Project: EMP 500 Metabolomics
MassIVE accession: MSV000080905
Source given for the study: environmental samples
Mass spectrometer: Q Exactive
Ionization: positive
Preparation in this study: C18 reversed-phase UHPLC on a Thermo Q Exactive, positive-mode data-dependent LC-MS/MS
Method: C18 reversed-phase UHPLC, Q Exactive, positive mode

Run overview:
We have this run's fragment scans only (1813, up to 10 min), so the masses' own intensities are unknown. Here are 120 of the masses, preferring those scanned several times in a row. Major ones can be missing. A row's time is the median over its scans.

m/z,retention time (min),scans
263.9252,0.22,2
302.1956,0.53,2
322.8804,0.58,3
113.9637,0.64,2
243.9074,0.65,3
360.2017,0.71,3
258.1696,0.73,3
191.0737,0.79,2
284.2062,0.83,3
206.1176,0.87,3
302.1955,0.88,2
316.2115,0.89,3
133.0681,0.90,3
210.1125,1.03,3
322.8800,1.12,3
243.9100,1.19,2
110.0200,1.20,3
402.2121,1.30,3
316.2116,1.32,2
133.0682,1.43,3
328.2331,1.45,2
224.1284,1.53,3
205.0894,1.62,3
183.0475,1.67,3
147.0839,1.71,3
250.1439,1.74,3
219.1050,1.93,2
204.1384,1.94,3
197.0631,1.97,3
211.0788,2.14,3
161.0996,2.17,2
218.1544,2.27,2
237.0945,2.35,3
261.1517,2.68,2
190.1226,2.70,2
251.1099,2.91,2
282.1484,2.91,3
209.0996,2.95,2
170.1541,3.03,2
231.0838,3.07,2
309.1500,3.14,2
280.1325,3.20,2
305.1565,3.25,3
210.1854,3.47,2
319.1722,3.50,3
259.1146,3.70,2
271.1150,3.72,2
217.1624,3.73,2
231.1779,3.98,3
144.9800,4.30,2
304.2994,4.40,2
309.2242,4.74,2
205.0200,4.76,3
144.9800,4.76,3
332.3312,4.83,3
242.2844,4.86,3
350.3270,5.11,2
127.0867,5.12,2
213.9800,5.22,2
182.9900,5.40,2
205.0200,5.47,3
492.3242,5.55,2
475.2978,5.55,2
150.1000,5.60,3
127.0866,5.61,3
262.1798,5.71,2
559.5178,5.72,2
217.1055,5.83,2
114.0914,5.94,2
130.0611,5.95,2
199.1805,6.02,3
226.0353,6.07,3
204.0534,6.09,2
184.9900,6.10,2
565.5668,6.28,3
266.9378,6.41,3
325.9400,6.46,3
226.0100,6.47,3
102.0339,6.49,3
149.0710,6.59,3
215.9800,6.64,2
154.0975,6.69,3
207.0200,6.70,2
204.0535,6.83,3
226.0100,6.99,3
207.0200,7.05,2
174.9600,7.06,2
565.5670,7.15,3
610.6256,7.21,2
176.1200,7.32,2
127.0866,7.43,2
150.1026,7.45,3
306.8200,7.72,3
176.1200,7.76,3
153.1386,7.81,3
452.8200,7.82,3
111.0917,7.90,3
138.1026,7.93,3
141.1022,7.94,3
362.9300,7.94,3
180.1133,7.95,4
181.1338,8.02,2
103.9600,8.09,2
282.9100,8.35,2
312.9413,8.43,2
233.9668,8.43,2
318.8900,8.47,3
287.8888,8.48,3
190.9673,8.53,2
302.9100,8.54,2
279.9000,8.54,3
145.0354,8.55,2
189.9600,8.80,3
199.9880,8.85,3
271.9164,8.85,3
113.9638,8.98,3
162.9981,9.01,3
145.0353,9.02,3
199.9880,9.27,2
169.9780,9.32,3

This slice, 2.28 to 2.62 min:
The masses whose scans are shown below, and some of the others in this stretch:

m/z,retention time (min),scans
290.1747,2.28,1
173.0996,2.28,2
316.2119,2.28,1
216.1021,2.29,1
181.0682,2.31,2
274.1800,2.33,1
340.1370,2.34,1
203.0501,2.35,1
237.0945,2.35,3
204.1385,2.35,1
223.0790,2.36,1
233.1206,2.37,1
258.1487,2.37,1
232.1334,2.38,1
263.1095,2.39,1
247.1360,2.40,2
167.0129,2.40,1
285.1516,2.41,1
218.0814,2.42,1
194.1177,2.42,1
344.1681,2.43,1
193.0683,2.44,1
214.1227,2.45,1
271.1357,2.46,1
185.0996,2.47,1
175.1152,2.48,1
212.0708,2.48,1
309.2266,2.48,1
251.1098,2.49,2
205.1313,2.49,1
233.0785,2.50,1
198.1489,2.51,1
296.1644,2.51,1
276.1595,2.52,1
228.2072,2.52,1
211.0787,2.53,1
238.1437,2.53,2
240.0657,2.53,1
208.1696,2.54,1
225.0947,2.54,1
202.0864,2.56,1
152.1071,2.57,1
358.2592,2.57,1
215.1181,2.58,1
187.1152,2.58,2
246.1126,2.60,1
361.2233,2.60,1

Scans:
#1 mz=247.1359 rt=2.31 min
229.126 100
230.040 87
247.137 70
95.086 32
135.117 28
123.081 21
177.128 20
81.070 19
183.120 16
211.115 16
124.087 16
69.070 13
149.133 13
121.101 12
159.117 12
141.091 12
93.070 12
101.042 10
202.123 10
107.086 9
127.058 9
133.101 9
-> Ion formula probably C12H23O3S+. Estimated probability 0.82.
Peak assignments: m/z 69.070 C5H9+; m/z 81.070 C6H9+; m/z 93.070 C7H9+; m/z 95.086 C7H11+; m/z 101.042 C5H9S+; m/z 107.086 C8H11+; m/z 121.101 C9H13+; m/z 123.081 C8H11O+; m/z 127.058 C7H11S+; m/z 133.101 C10H13+; m/z 135.117 C10H15+; m/z 141.091 C8H13O2+; m/z 149.133 C11H17+; m/z 159.117 C12H15+; m/z 177.128 C12H17O+; m/z 183.120 C11H19S+; m/z 211.115 C12H19OS+; m/z 229.126 C12H21O2S+; m/z 247.137 C12H23O3S+ (precursor)

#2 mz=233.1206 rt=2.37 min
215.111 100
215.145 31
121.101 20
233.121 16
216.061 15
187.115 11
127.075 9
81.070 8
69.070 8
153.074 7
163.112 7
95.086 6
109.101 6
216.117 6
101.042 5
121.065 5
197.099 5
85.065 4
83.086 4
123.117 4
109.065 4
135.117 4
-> Ion formula probably C11H21O3S+. Estimated probability 0.82.
Peak assignments: m/z 69.070 C5H9+; m/z 81.070 C6H9+; m/z 83.086 C6H11+; m/z 85.065 C5H9O+; m/z 95.086 C7H11+; m/z 101.042 C5H9S+; m/z 109.101 C8H13+; m/z 121.065 C8H9O+; m/z 121.101 C9H13+; m/z 127.075 C7H11O2+; m/z 153.074 C9H13S+; m/z 163.112 C11H15O+; m/z 187.115 C10H19OS+; m/z 197.099 C11H17OS+; m/z 215.111 C11H19O2S+; m/z 233.121 C11H21O3S+ (precursor)

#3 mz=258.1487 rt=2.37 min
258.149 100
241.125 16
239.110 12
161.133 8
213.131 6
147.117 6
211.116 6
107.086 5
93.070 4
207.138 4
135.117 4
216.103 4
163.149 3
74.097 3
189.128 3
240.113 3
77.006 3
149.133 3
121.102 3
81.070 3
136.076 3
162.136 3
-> Ion formula probably C16H20NO2+. Estimated probability 0.84.
Peak assignments: m/z 74.097 C4H12N+; m/z 81.070 C6H9+; m/z 93.070 C7H9+; m/z 107.086 C8H11+; m/z 121.102 C9H13+; m/z 135.117 C10H15+; m/z 136.076 C8H10NO+; m/z 147.117 C11H15+; m/z 149.133 C11H17+; m/z 161.133 C12H17+; m/z 189.128 C13H17O+; m/z 216.103 C13H14NO2+; m/z 258.149 C16H20NO2+ (precursor)

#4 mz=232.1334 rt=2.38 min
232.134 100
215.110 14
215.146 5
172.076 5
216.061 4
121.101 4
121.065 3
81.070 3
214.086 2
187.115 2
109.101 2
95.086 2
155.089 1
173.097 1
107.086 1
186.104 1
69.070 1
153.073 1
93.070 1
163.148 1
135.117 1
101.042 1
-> Composition C14H18NO2+; not identified further.

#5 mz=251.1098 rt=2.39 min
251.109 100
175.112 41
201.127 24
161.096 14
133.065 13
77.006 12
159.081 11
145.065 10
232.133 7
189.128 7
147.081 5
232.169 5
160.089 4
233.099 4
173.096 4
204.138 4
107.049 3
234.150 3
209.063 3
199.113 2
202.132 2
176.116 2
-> Losses from the precursor: H2O to 233.099. Low-mass fragments fit 107.049 C7H7O+. Ranked ion formulas (unconfirmed): C14H19O2S+ 0.47.

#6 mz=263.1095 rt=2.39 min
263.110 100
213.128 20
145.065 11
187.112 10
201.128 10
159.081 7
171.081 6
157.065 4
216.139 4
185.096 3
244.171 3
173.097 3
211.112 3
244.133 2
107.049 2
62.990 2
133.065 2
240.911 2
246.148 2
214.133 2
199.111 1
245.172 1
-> Low-mass fragments fit 107.049 C7H7O+. Ranked ion formulas (unconfirmed): C15H19O2S+ 0.34.

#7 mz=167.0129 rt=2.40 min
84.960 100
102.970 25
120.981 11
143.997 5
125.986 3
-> Likely calcium adduct ion: CaC5H7N2O2+. Estimated probability 0.89.

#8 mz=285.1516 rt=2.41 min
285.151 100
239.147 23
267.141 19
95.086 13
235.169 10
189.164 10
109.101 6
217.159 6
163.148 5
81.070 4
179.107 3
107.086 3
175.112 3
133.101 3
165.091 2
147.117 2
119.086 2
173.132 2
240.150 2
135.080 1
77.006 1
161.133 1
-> C15H25O3S+; most likely C15H24O3S as [M+H]+. No structure assigned. Estimated probability 0.81.
Peak assignments: m/z 77.006 C2H5OS+; m/z 81.070 C6H9+; m/z 95.086 C7H11+; m/z 107.086 C8H11+; m/z 109.101 C8H13+; m/z 119.086 C9H11+; m/z 133.101 C10H13+; m/z 135.080 C9H11O+; m/z 147.117 C11H15+; m/z 161.133 C12H17+; m/z 163.148 C12H19+; m/z 165.091 C10H13O2+; m/z 173.132 C13H17+; m/z 175.112 C12H15O+; m/z 179.107 C11H15O2+; m/z 189.164 C14H21+; m/z 217.159 C15H21O+; m/z 235.169 C15H23O2+; m/z 239.147 C14H23OS+; m/z 267.141 C15H23O2S+; m/z 285.151 C15H25O3S+ (precursor)

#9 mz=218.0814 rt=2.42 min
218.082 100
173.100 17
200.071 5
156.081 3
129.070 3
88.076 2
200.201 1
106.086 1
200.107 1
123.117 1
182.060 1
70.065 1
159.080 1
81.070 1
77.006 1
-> Ion formula probably C12H12NO3+. The call may need more than this one scan.

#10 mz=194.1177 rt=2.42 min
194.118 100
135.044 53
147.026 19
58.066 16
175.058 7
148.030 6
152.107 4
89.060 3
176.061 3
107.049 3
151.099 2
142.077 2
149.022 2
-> C11H16NO2+; most likely C11H16NO2 as [M]+. No structure assigned. Estimated probability 0.82.
Peak assignments: m/z 58.066 C3H8N+; m/z 107.049 C7H7O+; m/z 135.044 C8H7O2+; m/z 152.107 C9H14NO+; m/z 194.118 C11H16NO2+ (precursor)
Structure candidates for C11H16NO2 [M]+, most likely first: (4-carboxyphenyl)methyl-trimethylazanium, C[N+](C)(C)Cc1ccc(C(=O)O)cc1 56%; (3-carboxyphenyl)methyl-trimethylazanium, C[N+](C)(C)Cc1cccc(C(=O)O)c1 6%; other 38%

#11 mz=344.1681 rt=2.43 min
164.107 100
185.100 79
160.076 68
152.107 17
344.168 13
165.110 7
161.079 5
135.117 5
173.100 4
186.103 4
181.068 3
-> Ranked ion formulas (unconfirmed): C20H26NO2S+ 0.57. If right, neutral C20H25NO2S, [M+H]+. If C20H26NO2S+: assigned product ions: 185.100 C10H17OS+, 173.100 C9H17OS+, 164.107 C10H14NO+, 160.076 C10H10NO+, 152.107 C9H14NO+, 135.117 C10H15+.

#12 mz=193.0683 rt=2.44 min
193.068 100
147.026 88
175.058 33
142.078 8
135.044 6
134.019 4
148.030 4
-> Composition C11H13OS+; not identified further. Estimated probability 1.00. Class: Benzothiophenes.
Peak assignments: m/z 147.026 C9H7S+; m/z 175.058 C11H11S+; m/z 193.068 C11H13OS+ (precursor)

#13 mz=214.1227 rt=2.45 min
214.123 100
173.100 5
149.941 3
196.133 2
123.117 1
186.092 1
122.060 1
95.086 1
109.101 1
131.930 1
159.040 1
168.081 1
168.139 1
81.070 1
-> Ion formula probably C14H16NO+. Another ion of the same compound would help confirm this.

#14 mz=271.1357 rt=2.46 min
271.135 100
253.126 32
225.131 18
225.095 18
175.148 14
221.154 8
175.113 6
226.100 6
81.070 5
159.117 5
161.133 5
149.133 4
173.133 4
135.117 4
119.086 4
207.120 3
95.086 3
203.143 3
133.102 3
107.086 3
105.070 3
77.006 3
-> C14H23O3S+; most likely C14H22O3S as [M+H]+. No structure assigned. Estimated probability 0.82.
Peak assignments: m/z 77.006 C2H5OS+; m/z 81.070 C6H9+; m/z 95.086 C7H11+; m/z 105.070 C8H9+; m/z 107.086 C8H11+; m/z 119.086 C9H11+; m/z 133.102 C10H13+; m/z 135.117 C10H15+; m/z 149.133 C11H17+; m/z 159.117 C12H15+; m/z 161.133 C12H17+; m/z 173.133 C13H17+; m/z 175.113 C12H15O+; m/z 175.148 C13H19+; m/z 203.143 C14H19O+; m/z 207.120 C13H19S+; m/z 221.154 C14H21O2+; m/z 225.095 C12H17O2S+; m/z 225.131 C13H21OS+; m/z 253.126 C14H21O2S+; m/z 271.135 C14H23O3S+ (precursor)

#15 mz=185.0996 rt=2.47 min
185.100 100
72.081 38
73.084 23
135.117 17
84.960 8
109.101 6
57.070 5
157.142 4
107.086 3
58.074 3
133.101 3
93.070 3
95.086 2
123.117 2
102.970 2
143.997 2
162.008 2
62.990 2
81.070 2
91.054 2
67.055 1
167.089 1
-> Ion formula probably C10H17OS+.

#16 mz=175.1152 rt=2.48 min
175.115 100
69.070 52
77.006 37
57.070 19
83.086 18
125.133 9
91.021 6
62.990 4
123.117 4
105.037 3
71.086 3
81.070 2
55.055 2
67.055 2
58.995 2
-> C9H19OS+; most likely C9H18OS as [M+H]+. No structure assigned. Estimated probability 0.78.
Peak assignments: m/z 55.055 C4H7+; m/z 57.070 C4H9+; m/z 62.990 CH3OS+; m/z 69.070 C5H9+; m/z 71.086 C5H11+; m/z 77.006 C2H5OS+; m/z 81.070 C6H9+; m/z 83.086 C6H11+; m/z 91.021 C3H7OS+; m/z 105.037 C4H9OS+; m/z 123.117 C9H15+; m/z 125.133 C9H17+; m/z 175.115 C9H19OS+ (precursor)

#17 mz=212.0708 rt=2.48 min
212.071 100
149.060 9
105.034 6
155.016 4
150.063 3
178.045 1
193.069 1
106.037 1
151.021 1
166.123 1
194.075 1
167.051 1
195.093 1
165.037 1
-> Ion formula probably C13H10NO2+.

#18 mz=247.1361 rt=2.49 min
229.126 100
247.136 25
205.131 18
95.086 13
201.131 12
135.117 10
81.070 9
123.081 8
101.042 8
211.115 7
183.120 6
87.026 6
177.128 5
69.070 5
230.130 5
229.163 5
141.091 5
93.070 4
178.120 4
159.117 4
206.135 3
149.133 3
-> Ion formula probably C12H23O3S+. Estimated probability 0.82.
Peak assignments: m/z 69.070 C5H9+; m/z 81.070 C6H9+; m/z 87.026 C4H7S+; m/z 93.070 C7H9+; m/z 95.086 C7H11+; m/z 101.042 C5H9S+; m/z 123.081 C8H11O+; m/z 135.117 C10H15+; m/z 141.091 C8H13O2+; m/z 177.128 C12H17O+; m/z 183.120 C11H19S+; m/z 201.131 C11H21OS+; m/z 211.115 C12H19OS+; m/z 229.126 C12H21O2S+; m/z 247.136 C12H23O3S+ (precursor)

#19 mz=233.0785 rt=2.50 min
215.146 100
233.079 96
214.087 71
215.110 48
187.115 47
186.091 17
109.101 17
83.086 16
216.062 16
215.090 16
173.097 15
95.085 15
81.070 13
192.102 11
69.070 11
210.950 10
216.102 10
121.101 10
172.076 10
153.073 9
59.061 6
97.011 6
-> Composition C11H14NaO4+; not identified further. This scan alone may not settle the call.

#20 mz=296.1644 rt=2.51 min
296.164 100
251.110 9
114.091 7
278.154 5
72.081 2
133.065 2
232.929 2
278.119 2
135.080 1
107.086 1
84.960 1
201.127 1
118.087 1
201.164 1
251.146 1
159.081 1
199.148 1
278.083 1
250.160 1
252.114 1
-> Ion formula probably C19H22NO2+. Estimated probability 0.55.
Peak assignments: m/z 72.081 C4H10N+; m/z 107.086 C8H11+; m/z 114.091 C6H12NO+; m/z 118.087 C5H12NO2+; m/z 133.065 C9H9O+; m/z 135.080 C9H11O+; m/z 159.081 C11H11O+; m/z 199.148 C15H19+; m/z 201.127 C14H17O+; m/z 250.160 C18H20N+; m/z 278.154 C19H20NO+; m/z 296.164 C19H22NO2+ (precursor)

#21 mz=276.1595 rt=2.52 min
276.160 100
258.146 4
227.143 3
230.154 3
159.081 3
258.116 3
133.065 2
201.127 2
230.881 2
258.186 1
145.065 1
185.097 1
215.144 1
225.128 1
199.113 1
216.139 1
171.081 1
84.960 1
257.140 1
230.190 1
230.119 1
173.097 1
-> Composition C16H22NO3+; not identified further. Estimated probability 0.97.
Peak assignments: m/z 133.065 C9H9O+; m/z 145.065 C10H9O+; m/z 159.081 C11H11O+; m/z 171.081 C12H11O+; m/z 173.097 C12H13O+; m/z 185.097 C13H13O+; m/z 199.113 C14H15O+; m/z 201.127 C14H17O+; m/z 215.144 C15H19O+; m/z 216.139 C14H18NO+; m/z 230.119 C14H16NO2+; m/z 230.154 C15H20NO+; m/z 276.160 C16H22NO3+ (precursor)

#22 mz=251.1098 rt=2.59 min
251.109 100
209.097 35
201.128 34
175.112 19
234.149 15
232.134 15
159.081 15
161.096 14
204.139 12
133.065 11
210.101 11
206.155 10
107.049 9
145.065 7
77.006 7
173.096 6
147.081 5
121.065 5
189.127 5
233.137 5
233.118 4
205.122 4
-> Low-mass fragments fit 121.065 C8H9O+.

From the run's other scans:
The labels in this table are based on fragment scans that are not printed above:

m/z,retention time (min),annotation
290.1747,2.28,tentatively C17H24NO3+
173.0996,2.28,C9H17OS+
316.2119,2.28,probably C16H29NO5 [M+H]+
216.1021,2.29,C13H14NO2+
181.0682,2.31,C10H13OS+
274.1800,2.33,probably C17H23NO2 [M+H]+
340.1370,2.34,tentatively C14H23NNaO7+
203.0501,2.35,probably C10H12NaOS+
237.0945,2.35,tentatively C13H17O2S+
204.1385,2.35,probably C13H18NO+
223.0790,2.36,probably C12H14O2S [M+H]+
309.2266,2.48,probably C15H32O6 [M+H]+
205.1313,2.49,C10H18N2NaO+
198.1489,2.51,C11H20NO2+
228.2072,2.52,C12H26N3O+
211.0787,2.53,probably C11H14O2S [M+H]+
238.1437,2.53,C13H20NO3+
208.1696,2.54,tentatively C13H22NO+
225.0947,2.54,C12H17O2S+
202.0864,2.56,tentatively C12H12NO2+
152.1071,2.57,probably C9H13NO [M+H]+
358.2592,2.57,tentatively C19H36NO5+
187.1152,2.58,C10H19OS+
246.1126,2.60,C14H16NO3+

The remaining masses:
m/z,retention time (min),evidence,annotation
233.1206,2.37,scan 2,tentatively C11H21O3S+
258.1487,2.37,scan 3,tentatively C16H20NO2+
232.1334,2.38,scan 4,probably C14H18NO2+
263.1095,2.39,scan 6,unknown
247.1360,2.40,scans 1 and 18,tentatively C12H23O3S+
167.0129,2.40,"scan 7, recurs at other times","probably a calcium adduct ion (perhaps background, or a peak's tail)"
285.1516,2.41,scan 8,probably C15H24O3S [M+H]+
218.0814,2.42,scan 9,tentatively C12H12NO3+
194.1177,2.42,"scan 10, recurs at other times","probably C11H16NO2 [M]+ (perhaps background, or a peak's tail)"
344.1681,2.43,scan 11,unknown
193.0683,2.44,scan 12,C11H13OS+
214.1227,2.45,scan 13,tentatively C14H16NO+
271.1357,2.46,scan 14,probably C14H22O3S [M+H]+
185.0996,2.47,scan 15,tentatively C10H17OS+
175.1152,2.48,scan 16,probably C9H18OS [M+H]+
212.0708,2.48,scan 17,tentatively C13H10NO2+
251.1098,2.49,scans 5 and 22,unknown
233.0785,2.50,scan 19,probably C11H14NaO4+
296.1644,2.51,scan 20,tentatively C19H22NO2+
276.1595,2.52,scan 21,C16H22NO3+
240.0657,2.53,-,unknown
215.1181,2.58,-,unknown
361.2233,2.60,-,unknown